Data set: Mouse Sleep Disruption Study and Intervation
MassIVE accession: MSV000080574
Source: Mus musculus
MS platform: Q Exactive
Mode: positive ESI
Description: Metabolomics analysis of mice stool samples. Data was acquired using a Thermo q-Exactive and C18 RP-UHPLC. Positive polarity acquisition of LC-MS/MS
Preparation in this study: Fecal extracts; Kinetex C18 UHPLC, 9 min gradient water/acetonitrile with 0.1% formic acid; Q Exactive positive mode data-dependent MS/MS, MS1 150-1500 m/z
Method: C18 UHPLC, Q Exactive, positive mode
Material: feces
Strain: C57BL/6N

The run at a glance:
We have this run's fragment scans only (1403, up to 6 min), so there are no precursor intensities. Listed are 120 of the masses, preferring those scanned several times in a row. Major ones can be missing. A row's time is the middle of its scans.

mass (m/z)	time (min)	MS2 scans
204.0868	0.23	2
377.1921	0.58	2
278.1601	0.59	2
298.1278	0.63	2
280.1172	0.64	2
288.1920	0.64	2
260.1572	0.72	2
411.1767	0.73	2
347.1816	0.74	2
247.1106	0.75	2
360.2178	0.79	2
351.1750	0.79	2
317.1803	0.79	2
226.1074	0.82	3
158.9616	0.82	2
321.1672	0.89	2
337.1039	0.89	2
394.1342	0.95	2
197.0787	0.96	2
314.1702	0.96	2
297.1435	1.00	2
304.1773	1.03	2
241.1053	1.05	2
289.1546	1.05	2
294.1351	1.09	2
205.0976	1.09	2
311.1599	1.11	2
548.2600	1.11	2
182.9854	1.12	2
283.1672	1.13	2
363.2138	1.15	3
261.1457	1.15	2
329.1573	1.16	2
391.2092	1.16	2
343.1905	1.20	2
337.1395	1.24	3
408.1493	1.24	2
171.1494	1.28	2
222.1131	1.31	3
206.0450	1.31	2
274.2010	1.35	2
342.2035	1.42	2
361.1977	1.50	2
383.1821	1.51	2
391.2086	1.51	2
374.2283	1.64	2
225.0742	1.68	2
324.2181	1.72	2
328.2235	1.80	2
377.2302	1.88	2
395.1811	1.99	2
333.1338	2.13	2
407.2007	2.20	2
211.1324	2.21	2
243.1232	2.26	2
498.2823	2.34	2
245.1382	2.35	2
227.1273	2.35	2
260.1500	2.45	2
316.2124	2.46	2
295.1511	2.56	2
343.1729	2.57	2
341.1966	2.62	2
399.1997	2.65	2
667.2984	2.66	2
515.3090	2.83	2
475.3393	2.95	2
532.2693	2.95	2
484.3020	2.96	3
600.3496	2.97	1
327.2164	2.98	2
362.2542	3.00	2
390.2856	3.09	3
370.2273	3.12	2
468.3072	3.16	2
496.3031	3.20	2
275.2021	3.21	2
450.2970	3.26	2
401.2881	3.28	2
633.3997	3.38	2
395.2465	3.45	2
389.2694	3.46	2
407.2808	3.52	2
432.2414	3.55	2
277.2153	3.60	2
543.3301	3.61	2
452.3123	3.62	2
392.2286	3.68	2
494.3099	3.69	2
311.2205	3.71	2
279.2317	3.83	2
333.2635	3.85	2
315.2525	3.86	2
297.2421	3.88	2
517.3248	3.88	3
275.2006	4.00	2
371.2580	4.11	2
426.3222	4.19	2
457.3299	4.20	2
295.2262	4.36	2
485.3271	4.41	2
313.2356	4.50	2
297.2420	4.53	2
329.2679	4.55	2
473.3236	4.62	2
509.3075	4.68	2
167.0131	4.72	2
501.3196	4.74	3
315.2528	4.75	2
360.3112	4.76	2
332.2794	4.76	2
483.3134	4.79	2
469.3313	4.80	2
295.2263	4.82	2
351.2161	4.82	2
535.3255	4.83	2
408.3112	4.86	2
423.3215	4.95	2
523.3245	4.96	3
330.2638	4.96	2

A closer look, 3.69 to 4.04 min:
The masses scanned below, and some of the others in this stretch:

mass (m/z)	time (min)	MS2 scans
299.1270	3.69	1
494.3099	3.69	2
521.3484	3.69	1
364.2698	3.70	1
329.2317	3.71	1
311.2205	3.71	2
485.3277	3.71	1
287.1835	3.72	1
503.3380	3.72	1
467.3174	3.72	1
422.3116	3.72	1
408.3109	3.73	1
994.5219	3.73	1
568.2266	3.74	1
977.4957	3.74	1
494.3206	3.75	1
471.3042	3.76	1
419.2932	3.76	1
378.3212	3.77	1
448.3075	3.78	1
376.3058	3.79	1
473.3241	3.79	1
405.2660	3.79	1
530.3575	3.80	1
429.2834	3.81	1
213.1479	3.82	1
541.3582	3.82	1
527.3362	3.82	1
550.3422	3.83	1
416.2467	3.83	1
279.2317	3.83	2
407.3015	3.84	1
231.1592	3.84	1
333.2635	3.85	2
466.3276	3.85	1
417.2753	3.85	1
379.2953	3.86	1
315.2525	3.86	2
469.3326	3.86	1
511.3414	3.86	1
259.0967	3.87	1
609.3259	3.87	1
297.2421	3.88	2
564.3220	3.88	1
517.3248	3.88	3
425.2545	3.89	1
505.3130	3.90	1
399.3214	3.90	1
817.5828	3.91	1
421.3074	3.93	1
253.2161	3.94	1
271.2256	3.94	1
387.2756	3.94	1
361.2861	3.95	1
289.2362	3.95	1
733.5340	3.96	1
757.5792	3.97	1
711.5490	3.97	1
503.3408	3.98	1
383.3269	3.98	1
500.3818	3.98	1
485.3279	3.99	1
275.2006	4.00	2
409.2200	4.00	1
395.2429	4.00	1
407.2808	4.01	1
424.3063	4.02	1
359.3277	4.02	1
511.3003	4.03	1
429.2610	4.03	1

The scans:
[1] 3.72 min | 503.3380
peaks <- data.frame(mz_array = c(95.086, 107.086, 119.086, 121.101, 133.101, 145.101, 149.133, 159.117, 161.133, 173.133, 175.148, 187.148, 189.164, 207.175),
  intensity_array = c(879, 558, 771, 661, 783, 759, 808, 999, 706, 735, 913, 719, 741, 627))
Ion C30H47O6+, likely [M+H]+ of C30H46O6; structure open. This scan alone may not settle the call.
Peaks:
  207.175 C14H23O+
  189.164 C14H21+
  187.148 C14H19+
  175.148 C13H19+
  173.133 C13H17+
  161.133 C12H17+
  159.117 C12H15+
  149.133 C11H17+
  145.101 C11H13+
  119.086 C9H11+
  107.086 C8H11+
  95.086 C7H11+

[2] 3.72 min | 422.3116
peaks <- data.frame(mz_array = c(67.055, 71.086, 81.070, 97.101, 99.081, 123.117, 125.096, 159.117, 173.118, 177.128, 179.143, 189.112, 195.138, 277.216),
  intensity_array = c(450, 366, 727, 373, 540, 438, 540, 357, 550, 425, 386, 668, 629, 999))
Likely the lipid MG 18:1;O3 (C21H40O7, [M+NH4]+).
Peaks:
  277.216 C18H29O2+
  195.138 C12H19O2+
  189.112 C9H17O4+
  179.143 C12H19O+
  177.128 C12H17O+
  173.118 C9H17O3+
  159.117 C12H15+
  125.096 C8H13O+
  123.117 C9H15+
  99.081 C6H11O+
  97.101 C7H13+
  81.070 C6H9+
  71.086 C5H11+
  67.055 C5H7+

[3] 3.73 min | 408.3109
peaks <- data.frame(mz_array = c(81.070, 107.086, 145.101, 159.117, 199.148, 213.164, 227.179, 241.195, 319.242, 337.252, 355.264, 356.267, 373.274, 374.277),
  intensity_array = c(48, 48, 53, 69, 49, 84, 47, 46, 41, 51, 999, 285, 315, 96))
Tentatively 7alpha-hydroxy-3-oxo-5beta-cholan-24-oate, CC(CCC(=O)O)C1CCC2C3C(O)CC4CC(=O)CCC4(C)C3CCC12C or a related isomer (C24H38O4, [M+NH4]+). Class: Steroids and steroid derivatives.
Peaks:
  373.274 C24H37O3+ loss of H2O + NH3
  355.264 C24H35O2+ loss of 2 H2O + NH3
  337.252 C24H33O+
  319.242 C24H31+
  213.164 C16H21+
  199.148 C15H19+
  159.117 C12H15+
  145.101 C11H13+
  107.086 C8H11+
  81.070 C6H9+

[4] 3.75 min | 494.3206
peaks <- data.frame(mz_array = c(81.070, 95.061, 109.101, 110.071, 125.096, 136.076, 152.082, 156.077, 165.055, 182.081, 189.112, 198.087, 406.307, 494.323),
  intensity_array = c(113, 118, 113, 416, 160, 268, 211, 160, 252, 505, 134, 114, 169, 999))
Tentative composition C26H44N3O6+.
Chance of each structure for C26H43N3O6 [M+H]+:
  CC(=O)N(C(=O)CCCCCCCCCCCCCCCCC(=O)O)C(Cc1cnc[nH]1)C(=O)O (in silico) (0.12)
  none of these (0.88)
Peaks:
  494.323 C26H44N3O6+ precursor
  406.307 C23H40N3O3+ loss of C3H4O3
  198.087 C8H12N3O3+
  189.112 C9H17O4+
  182.081 C9H12NO3+
  165.055 C9H9O3+
  156.077 C6H10N3O2+
  152.082 C7H10N3O+
  136.076 C8H10NO+
  125.096 C8H13O+
  110.071 C5H8N3+
  109.101 C8H13+
  95.061 C5H7N2+
  81.070 C6H9+

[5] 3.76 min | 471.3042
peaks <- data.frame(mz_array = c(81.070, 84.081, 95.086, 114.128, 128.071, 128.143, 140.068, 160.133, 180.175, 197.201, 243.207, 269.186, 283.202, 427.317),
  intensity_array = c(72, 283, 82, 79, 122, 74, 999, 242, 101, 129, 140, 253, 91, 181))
Mass differences fit CO2 to 427.317. Low-mass fragments fit 128.143 C8H18N+, 114.128 C7H16N+, 95.086 C7H11+, 84.081 C5H10N+, 81.070 C6H9+. Possible markers: 84.081 (lysine or pipecolate immonium).

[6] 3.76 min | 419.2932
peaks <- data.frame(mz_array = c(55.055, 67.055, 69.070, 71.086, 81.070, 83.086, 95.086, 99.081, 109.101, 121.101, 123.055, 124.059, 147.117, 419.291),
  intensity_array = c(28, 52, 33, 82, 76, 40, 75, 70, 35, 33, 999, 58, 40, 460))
Tentative formulas, best first: C21H43N2O4S+, score 0.10. Low-mass fragments fit 95.086 C7H11+, 81.070 C6H9+, 71.086 C5H11+, 67.055 C5H7+.

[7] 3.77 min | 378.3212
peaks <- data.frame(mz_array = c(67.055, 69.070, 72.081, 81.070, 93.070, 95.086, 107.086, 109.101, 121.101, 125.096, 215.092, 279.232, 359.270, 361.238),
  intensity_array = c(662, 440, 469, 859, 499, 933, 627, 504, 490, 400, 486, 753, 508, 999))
Tentative composition C20H44NO5+. This scan alone may not settle the call.
Peaks:
  279.232 C18H31O2+
  125.096 C8H13O+
  109.101 C8H13+
  107.086 C8H11+
  95.086 C7H11+
  93.070 C7H9+
  81.070 C6H9+
  69.070 C5H9+
  67.055 C5H7+

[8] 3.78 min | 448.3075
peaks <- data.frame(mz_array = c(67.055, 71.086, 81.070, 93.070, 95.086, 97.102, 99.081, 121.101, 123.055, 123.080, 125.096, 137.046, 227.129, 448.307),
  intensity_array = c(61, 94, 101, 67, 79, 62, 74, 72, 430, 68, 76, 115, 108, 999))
Tentative composition C26H42NO5+. This scan alone may not settle the call.
Peaks:
  448.307 C26H42NO5+ precursor
  227.129 C12H19O4+
  125.096 C8H13O+
  123.080 C8H11O+
  99.081 C6H11O+
  97.102 C7H13+
  95.086 C7H11+
  93.070 C7H9+
  81.070 C6H9+
  71.086 C5H11+
  67.055 C5H7+

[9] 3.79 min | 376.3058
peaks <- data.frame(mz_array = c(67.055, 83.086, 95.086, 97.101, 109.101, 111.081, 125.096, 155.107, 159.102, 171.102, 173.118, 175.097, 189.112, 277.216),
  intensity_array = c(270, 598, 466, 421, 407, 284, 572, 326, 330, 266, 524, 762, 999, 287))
Ion C20H42NO5+, likely [M+NH4]+ of C20H38O5; structure open.
Peaks:
  277.216 C18H29O2+
  189.112 C9H17O4+ loss of C11H25NO
  175.097 C8H15O4+
  173.118 C9H17O3+
  171.102 C9H15O3+
  159.102 C8H15O3+
  155.107 C9H15O2+
  125.096 C8H13O+
  111.081 C7H11O+
  109.101 C8H13+
  97.101 C7H13+
  95.086 C7H11+
  83.086 C6H11+
  67.055 C5H7+

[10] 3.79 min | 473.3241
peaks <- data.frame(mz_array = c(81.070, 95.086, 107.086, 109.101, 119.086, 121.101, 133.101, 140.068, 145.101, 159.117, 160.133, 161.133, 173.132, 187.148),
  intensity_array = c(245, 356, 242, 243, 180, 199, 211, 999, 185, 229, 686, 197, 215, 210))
Tentative composition C29H45O5+.
Peaks:
  187.148 C14H19+
  173.132 C13H17+
  161.133 C12H17+
  159.117 C12H15+
  145.101 C11H13+
  119.086 C9H11+
  109.101 C8H13+
  107.086 C8H11+
  95.086 C7H11+
  81.070 C6H9+

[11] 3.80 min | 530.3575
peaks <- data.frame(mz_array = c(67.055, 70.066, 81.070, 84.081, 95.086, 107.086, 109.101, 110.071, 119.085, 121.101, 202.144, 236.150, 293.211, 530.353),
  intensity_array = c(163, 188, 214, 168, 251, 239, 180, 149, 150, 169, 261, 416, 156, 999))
Tentative formulas, best first: C30H48N3O5+, score 0.29. Low-mass fragments fit 119.085 C9H11+, 109.101 C8H13+, 107.086 C8H11+, 95.086 C7H11+, 84.081 C5H10N+, 81.070 C6H9+, 70.066 C4H8N+, 67.055 C5H7+. Possible markers: 84.081 (lysine or pipecolate immonium), 70.066 (proline immonium).

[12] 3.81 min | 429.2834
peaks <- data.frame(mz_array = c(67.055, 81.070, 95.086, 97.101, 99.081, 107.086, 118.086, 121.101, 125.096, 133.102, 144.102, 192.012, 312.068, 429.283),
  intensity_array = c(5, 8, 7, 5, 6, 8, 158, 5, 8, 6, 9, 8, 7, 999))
Tentative composition C21H42NaO7+. Another ion of the same compound would help confirm this.

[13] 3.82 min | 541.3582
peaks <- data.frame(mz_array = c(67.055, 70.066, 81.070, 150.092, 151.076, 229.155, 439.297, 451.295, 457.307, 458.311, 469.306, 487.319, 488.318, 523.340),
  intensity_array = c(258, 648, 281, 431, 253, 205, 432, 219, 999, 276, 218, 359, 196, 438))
Low-mass fragments fit 81.070 C6H9+, 70.066 C4H8N+, 67.055 C5H7+. Possible markers: 70.066 (proline immonium).

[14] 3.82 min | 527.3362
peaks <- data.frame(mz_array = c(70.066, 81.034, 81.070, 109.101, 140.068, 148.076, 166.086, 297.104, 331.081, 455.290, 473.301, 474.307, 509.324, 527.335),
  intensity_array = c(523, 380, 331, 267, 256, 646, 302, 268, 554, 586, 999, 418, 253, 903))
Ion C27H47N2O8+, likely [M+H]+ of C27H46N2O8; structure open.
Peaks:
  527.335 C27H47N2O8+ precursor
  509.324 C27H45N2O7+ loss of H2O
  473.301 C27H41N2O5+ loss of 3 H2O
  455.290 C27H39N2O4+
  166.086 C9H12NO2+
  148.076 C9H10NO+
  109.101 C8H13+
  81.070 C6H9+
  81.034 C5H5O+
  70.066 C4H8N+

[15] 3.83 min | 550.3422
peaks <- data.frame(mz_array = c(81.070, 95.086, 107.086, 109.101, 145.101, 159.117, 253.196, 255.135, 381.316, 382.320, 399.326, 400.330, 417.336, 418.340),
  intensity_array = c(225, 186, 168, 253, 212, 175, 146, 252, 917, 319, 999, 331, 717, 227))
The ion is C27H52NO8S+.

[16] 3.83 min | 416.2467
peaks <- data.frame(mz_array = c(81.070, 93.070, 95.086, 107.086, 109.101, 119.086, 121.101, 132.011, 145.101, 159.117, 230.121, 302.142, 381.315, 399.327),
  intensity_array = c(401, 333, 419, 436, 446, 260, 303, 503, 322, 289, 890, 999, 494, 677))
Tentative composition C21H38NO5S+. This scan alone may not settle the call.
Peaks:
  302.142 C14H24NO4S+ loss of C7H14O
  230.121 C11H20NO2S+ loss of C10H18O3
  159.117 C12H15+
  145.101 C11H13+
  132.011 C4H6NO2S+
  119.086 C9H11+
  109.101 C8H13+
  107.086 C8H11+
  95.086 C7H11+
  93.070 C7H9+
  81.070 C6H9+

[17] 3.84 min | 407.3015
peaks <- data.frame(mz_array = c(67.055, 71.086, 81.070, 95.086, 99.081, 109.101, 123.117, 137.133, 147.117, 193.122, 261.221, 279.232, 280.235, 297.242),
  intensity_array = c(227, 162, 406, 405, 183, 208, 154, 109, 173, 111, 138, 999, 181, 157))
Ion C21H43O7+, likely [M+H]+ of C21H42O7; structure open.
Peaks:
  297.242 C18H33O3+
  279.232 C18H31O2+
  261.221 C18H29O+
  193.122 C12H17O2+
  147.117 C11H15+
  137.133 C10H17+
  123.117 C9H15+
  109.101 C8H13+
  99.081 C6H11O+
  95.086 C7H11+
  81.070 C6H9+
  71.086 C5H11+
  67.055 C5H7+

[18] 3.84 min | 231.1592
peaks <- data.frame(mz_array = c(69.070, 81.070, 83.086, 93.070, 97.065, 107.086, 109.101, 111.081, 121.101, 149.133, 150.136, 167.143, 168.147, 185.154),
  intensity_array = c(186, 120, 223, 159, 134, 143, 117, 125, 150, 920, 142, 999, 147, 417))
Ion C12H23O4+, likely [M+H]+ of C12H22O4; structure open.
Chance of each structure for C12H22O4 [M+H]+:
  Dodecanedioic acid, O=C(O)CCCCCCCCCCC(=O)O (0.40)
  none of these (0.60)
Peaks:
  185.154 C11H21O2+ loss of CH2O2
  167.143 C11H19O+ loss of CH2O2 + H2O
  149.133 C11H17+
  111.081 C7H11O+ loss of C5H12O3
  109.101 C8H13+ loss of C4H10O4
  107.086 C8H11+
  97.065 C6H9O+ loss of C6H14O3
  93.070 C7H9+
  83.086 C6H11+ loss of C6H12O4
  81.070 C6H9+ loss of C6H14O4
  69.070 C5H9+ loss of C7H14O4

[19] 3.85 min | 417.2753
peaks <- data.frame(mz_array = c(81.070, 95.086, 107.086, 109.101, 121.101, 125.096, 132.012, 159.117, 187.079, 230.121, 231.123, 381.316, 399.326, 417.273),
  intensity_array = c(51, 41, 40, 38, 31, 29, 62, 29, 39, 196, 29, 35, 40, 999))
Low-mass fragments fit 159.117 C12H15+, 109.101 C8H13+, 107.086 C8H11+, 95.086 C7H11+, 81.070 C6H9+.

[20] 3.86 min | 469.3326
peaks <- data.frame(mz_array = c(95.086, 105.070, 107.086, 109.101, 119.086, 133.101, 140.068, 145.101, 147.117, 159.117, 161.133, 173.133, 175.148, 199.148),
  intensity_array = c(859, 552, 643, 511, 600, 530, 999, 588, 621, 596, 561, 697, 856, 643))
Low-mass fragments fit 173.133 C13H17+, 161.133 C12H17+, 159.117 C12H15+, 147.117 C11H15+, 145.101 C11H13+, 119.086 C9H11+, 109.101 C8H13+, 107.086 C8H11+, 105.070 C8H9+, 95.086 C7H11+.

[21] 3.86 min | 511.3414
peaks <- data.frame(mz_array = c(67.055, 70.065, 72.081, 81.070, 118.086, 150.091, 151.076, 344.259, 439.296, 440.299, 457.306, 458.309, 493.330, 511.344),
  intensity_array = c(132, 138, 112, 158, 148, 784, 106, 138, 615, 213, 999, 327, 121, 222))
Tentative composition C27H47N2O7+. This scan alone may not settle the call.
Peaks:
  511.344 C27H47N2O7+ precursor
  493.330 C27H45N2O6+ loss of H2O
  457.306 C27H41N2O4+ loss of 3 H2O
  439.296 C27H39N2O3+
  344.259 C22H34NO2+ loss of C5H13NO5
  151.076 C9H11O2+
  150.091 C9H12NO+
  118.086 C5H12NO2+
  81.070 C6H9+
  72.081 C4H10N+
  70.065 C4H8N+
  67.055 C5H7+

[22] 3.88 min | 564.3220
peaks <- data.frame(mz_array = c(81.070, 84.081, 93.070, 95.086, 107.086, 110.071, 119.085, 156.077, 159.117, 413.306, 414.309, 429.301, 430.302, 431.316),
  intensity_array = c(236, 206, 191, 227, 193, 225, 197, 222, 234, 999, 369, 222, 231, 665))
The ion is C27H50NO9S+. This scan alone may not settle the call.

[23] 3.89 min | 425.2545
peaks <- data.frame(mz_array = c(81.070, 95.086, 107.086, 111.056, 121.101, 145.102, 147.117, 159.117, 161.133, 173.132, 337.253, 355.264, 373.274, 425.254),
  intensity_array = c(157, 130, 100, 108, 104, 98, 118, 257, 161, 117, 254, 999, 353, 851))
Tentative composition C23H37O7+. Another ion of the same compound would help confirm this.

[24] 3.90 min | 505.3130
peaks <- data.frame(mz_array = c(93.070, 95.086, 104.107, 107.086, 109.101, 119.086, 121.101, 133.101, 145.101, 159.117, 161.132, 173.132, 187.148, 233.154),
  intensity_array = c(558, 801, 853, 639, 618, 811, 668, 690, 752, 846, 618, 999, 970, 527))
Ion C29H45O7+, likely [M+H]+ of C29H44O7; structure open.
Peaks:
  233.154 C15H21O2+
  187.148 C14H19+
  173.132 C13H17+
  161.132 C12H17+
  159.117 C12H15+
  145.101 C11H13+
  119.086 C9H11+
  109.101 C8H13+
  107.086 C8H11+
  95.086 C7H11+
  93.070 C7H9+

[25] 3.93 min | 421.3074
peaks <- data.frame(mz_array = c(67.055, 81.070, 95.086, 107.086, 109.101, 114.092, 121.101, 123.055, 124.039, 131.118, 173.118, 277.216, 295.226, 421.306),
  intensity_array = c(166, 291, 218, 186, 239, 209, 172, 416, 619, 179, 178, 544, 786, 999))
Low-mass fragments fit 109.101 C8H13+, 107.086 C8H11+, 95.086 C7H11+, 81.070 C6H9+, 67.055 C5H7+.

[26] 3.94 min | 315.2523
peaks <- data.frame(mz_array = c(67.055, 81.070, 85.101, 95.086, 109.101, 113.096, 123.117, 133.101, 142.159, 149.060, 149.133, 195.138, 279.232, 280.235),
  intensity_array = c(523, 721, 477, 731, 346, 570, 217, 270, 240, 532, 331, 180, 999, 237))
Ion C18H35O4+, likely [M+H]+ of C18H34O4; structure open. Class: Fatty Acyls.
Peaks:
  279.232 C18H31O2+ loss of 2 H2O
  149.133 C11H17+
  123.117 C9H15+ loss of C9H20O4
  113.096 C7H13O+
  109.101 C8H13+
  95.086 C7H11+
  85.101 C6H13+
  81.070 C6H9+
  67.055 C5H7+

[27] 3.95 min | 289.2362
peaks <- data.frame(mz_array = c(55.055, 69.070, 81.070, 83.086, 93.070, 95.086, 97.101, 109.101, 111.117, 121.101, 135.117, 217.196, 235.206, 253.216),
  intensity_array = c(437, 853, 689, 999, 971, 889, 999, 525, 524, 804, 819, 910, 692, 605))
Ion C16H33O4+, likely [M+H]+ of C16H32O4; structure open. Class: Fatty Acyls.
Chance of each structure for C16H32O4 [M+H]+:
  10,16-dihydroxyhexadecanoic acid, O=C(O)CCCCCCCCC(O)CCCCCCO (0.13)
  9,16-dihydroxy-palmitic acid, O=C(O)CCCCCCCC(O)CCCCCCCO (0.05)
  11,16-dihydroxyhexadecanoic acid, O=C(O)CCCCCCCCCC(O)CCCCCO (0.03)
  none of these (0.79)
Peaks:
  253.216 C16H29O2+ loss of 2 H2O
  235.206 C16H27O+ loss of 3 H2O
  217.196 C16H25+
  135.117 C10H15+
  111.117 C8H15+ loss of C8H18O4
  109.101 C8H13+
  97.101 C7H13+ loss of C9H20O4
  95.086 C7H11+
  93.070 C7H9+
  83.086 C6H11+
  81.070 C6H9+
  69.070 C5H9+
  55.055 C4H7+

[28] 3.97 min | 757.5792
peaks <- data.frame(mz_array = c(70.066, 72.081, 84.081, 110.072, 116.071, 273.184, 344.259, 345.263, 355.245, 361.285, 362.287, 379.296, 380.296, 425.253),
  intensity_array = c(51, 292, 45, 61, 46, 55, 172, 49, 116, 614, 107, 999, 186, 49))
Tentative composition C44H77N4O6+.
Peaks:
  380.296 C26H38NO+
  379.296 C22H39N2O3+
  361.285 C22H37N2O2+
  355.245 C27H31+
  344.259 C22H34NO2+
  273.184 C18H25O2+
  116.071 C5H10NO2+
  110.072 C5H8N3+
  84.081 C5H10N+
  72.081 C4H10N+
  70.066 C4H8N+

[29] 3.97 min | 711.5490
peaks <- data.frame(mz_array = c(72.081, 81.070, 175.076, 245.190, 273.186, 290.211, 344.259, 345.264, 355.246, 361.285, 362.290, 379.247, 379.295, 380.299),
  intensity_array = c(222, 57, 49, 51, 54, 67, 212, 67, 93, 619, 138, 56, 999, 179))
Low-mass fragments fit 81.070 C6H9+, 72.081 C4H10N+.

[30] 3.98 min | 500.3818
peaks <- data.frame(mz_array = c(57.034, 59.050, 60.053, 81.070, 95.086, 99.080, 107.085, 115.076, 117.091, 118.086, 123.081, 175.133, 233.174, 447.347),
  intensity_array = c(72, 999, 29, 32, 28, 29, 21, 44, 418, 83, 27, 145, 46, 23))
[M+NH4]+ of C24H50O9, probably PPG (8), CC(O)COC(C)COC(C)COC(C)COC(C)COC(C)COC(C)COC(C)CO.
Chance of each structure for C24H50O9 [M+NH4]+:
  PPG (8), CC(O)COC(C)COC(C)COC(C)COC(C)COC(C)COC(C)COC(C)CO (0.71)
  CC(O)COC(C)COC(C)COC(C)COCC(C)OCC(C)OCC(C)OCC(C)O (0.06)
  none of these (0.23)
Peaks:
  233.174 C12H25O4+
  175.133 C9H19O3+
  117.091 C6H13O2+
  115.076 C6H11O2+
  59.050 C3H7O+
  57.034 C3H5O+

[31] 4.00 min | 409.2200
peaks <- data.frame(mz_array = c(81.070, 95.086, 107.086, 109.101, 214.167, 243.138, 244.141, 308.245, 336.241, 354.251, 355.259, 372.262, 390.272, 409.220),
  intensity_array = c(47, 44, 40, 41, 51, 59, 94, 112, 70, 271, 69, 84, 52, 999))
Tentative composition C20H34NaO7+. Another ion of the same compound would help confirm this.

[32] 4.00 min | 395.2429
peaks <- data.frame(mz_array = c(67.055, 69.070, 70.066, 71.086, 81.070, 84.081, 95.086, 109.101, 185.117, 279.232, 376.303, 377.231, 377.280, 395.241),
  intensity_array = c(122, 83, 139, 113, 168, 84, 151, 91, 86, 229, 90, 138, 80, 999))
Mass differences fit H2O to 377.231. Low-mass fragments fit 109.101 C8H13+, 95.086 C7H11+, 84.081 C5H10N+, 81.070 C6H9+, 71.086 C5H11+, 70.066 C4H8N+, 69.070 C5H9+, 67.055 C5H7+. Possible markers: 84.081 (lysine or pipecolate immonium), 70.066 (proline immonium).

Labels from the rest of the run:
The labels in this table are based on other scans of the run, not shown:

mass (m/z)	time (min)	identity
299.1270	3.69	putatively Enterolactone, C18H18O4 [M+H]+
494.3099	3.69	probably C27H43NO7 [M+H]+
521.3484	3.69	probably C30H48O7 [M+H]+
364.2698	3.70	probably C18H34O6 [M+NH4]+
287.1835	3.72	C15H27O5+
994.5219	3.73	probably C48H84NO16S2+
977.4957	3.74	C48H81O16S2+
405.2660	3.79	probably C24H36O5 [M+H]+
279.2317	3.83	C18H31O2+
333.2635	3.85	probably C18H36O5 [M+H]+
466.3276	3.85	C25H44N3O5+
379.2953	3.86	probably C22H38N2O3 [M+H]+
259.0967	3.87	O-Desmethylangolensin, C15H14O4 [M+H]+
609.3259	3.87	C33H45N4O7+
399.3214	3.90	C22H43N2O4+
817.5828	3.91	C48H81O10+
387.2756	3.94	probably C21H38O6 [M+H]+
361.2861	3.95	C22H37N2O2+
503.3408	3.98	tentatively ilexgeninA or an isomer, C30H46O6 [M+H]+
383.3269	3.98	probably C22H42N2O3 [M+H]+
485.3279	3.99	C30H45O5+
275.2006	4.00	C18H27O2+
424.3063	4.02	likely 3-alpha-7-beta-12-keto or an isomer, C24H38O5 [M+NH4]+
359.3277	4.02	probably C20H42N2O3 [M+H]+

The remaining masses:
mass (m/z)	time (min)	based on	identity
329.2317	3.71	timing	probably [M+H-H2O]+ of the molecule that gives 364.2698 (C18H34O6)
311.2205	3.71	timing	probably [M+H-2H2O]+ of the molecule that gives 364.2698 (C18H34O6)
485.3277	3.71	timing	probably [M+H-2H2O]+ of the molecule that gives 521.3484 (C30H48O7)
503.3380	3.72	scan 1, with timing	probably [M+H-H2O]+ of the molecule that gives 521.3484 (C30H48O7)
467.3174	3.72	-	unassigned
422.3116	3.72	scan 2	likely MG 18:1;O3, C21H40O7 [M+NH4]+
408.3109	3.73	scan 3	tentatively 7alpha-hydroxy-3-oxo-5beta-cholan-24-oate or an isomer, C24H38O4 [M+NH4]+
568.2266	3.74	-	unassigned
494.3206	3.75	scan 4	tentatively C26H44N3O6+
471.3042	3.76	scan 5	unassigned
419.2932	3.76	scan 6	unassigned
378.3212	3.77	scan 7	tentatively C20H44NO5+
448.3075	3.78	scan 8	tentatively C26H42NO5+
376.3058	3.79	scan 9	probably C20H38O5 [M+NH4]+
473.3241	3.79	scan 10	tentatively C29H45O5+
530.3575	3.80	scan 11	unassigned
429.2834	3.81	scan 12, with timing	probably [M+Na]+ of the molecule that gives 407.3015 (C21H42O7)
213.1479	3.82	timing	probably [M+H-H2O]+ of the molecule that gives 231.1592 (C12H22O4)
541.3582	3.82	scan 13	unassigned
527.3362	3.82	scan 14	probably C27H46N2O8 [M+H]+
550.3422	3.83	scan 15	probably C27H52NO8S+
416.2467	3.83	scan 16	tentatively C21H38NO5S+
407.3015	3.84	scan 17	probably C21H42O7 [M+H]+
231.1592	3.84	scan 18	probably C12H22O4 [M+H]+
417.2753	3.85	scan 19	unassigned
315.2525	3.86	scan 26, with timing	probably [M+H-H2O]+ of the molecule that gives 333.2635 (C18H36O5)
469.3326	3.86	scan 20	unassigned
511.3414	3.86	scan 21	tentatively C27H47N2O7+
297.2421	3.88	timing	probably [M+H-2H2O]+ of the molecule that gives 333.2635 (C18H36O5)
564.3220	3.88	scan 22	probably C27H50NO9S+
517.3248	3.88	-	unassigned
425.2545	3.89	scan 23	tentatively C23H37O7+
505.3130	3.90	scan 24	probably C29H44O7 [M+H]+
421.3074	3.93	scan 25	unassigned
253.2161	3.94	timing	probably [M+H-2H2O]+ of the molecule that gives 289.2362 (C16H32O4)
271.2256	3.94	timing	probably [M+H-H2O]+ of the molecule that gives 289.2362 (C16H32O4)
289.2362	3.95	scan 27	probably C16H32O4 [M+H]+
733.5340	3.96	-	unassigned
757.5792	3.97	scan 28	tentatively C44H77N4O6+
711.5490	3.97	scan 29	unassigned
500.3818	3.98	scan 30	likely PPG (8), C24H50O9 [M+NH4]+, usually a lab contaminant
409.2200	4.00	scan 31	tentatively C20H34NaO7+
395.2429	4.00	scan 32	unassigned
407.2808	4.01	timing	probably [M+H]+ of the molecule that gives 424.3063 (likely 3-alpha-7-beta-12-keto or an isomer)
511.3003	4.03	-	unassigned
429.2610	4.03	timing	probably [M+Na]+ of the molecule that gives 424.3063 (likely 3-alpha-7-beta-12-keto or an isomer)

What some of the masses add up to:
- At 3.69 min, 3 masses probably come from one molecule, C30H48O7: 521.3484 [M+H]+, 503.3380 [M+H-H2O]+ and 485.3277 [M+H-2H2O]+.
- At 3.70 min, 3 masses probably come from one molecule, C18H34O6: 364.2698 [M+NH4]+, 329.2317 [M+H-H2O]+ and 311.2205 [M+H-2H2O]+.
- At 3.84 min, 2 masses probably come from one molecule, C21H42O7: 407.3015 [M+H]+ and 429.2834 [M+Na]+.
- At 3.84 min, 2 masses probably come from one molecule, C12H22O4: 231.1592 [M+H]+ and 213.1479 [M+H-H2O]+.
- At 3.85 min, 3 masses probably come from one molecule, C18H36O5: 333.2635 [M+H]+, 315.2525 [M+H-H2O]+ and 297.2421 [M+H-2H2O]+.
- At 3.95 min, 3 masses probably come from one molecule, C16H32O4: 289.2362 [M+H]+, 271.2256 [M+H-H2O]+ and 253.2161 [M+H-2H2O]+.
- At 4.02 min, 3 masses probably come from one molecule, likely 3-alpha-7-beta-12-keto or an isomer (C24H38O5): 424.3063 [M+NH4]+, 407.2808 [M+H]+ and 429.2610 [M+Na]+.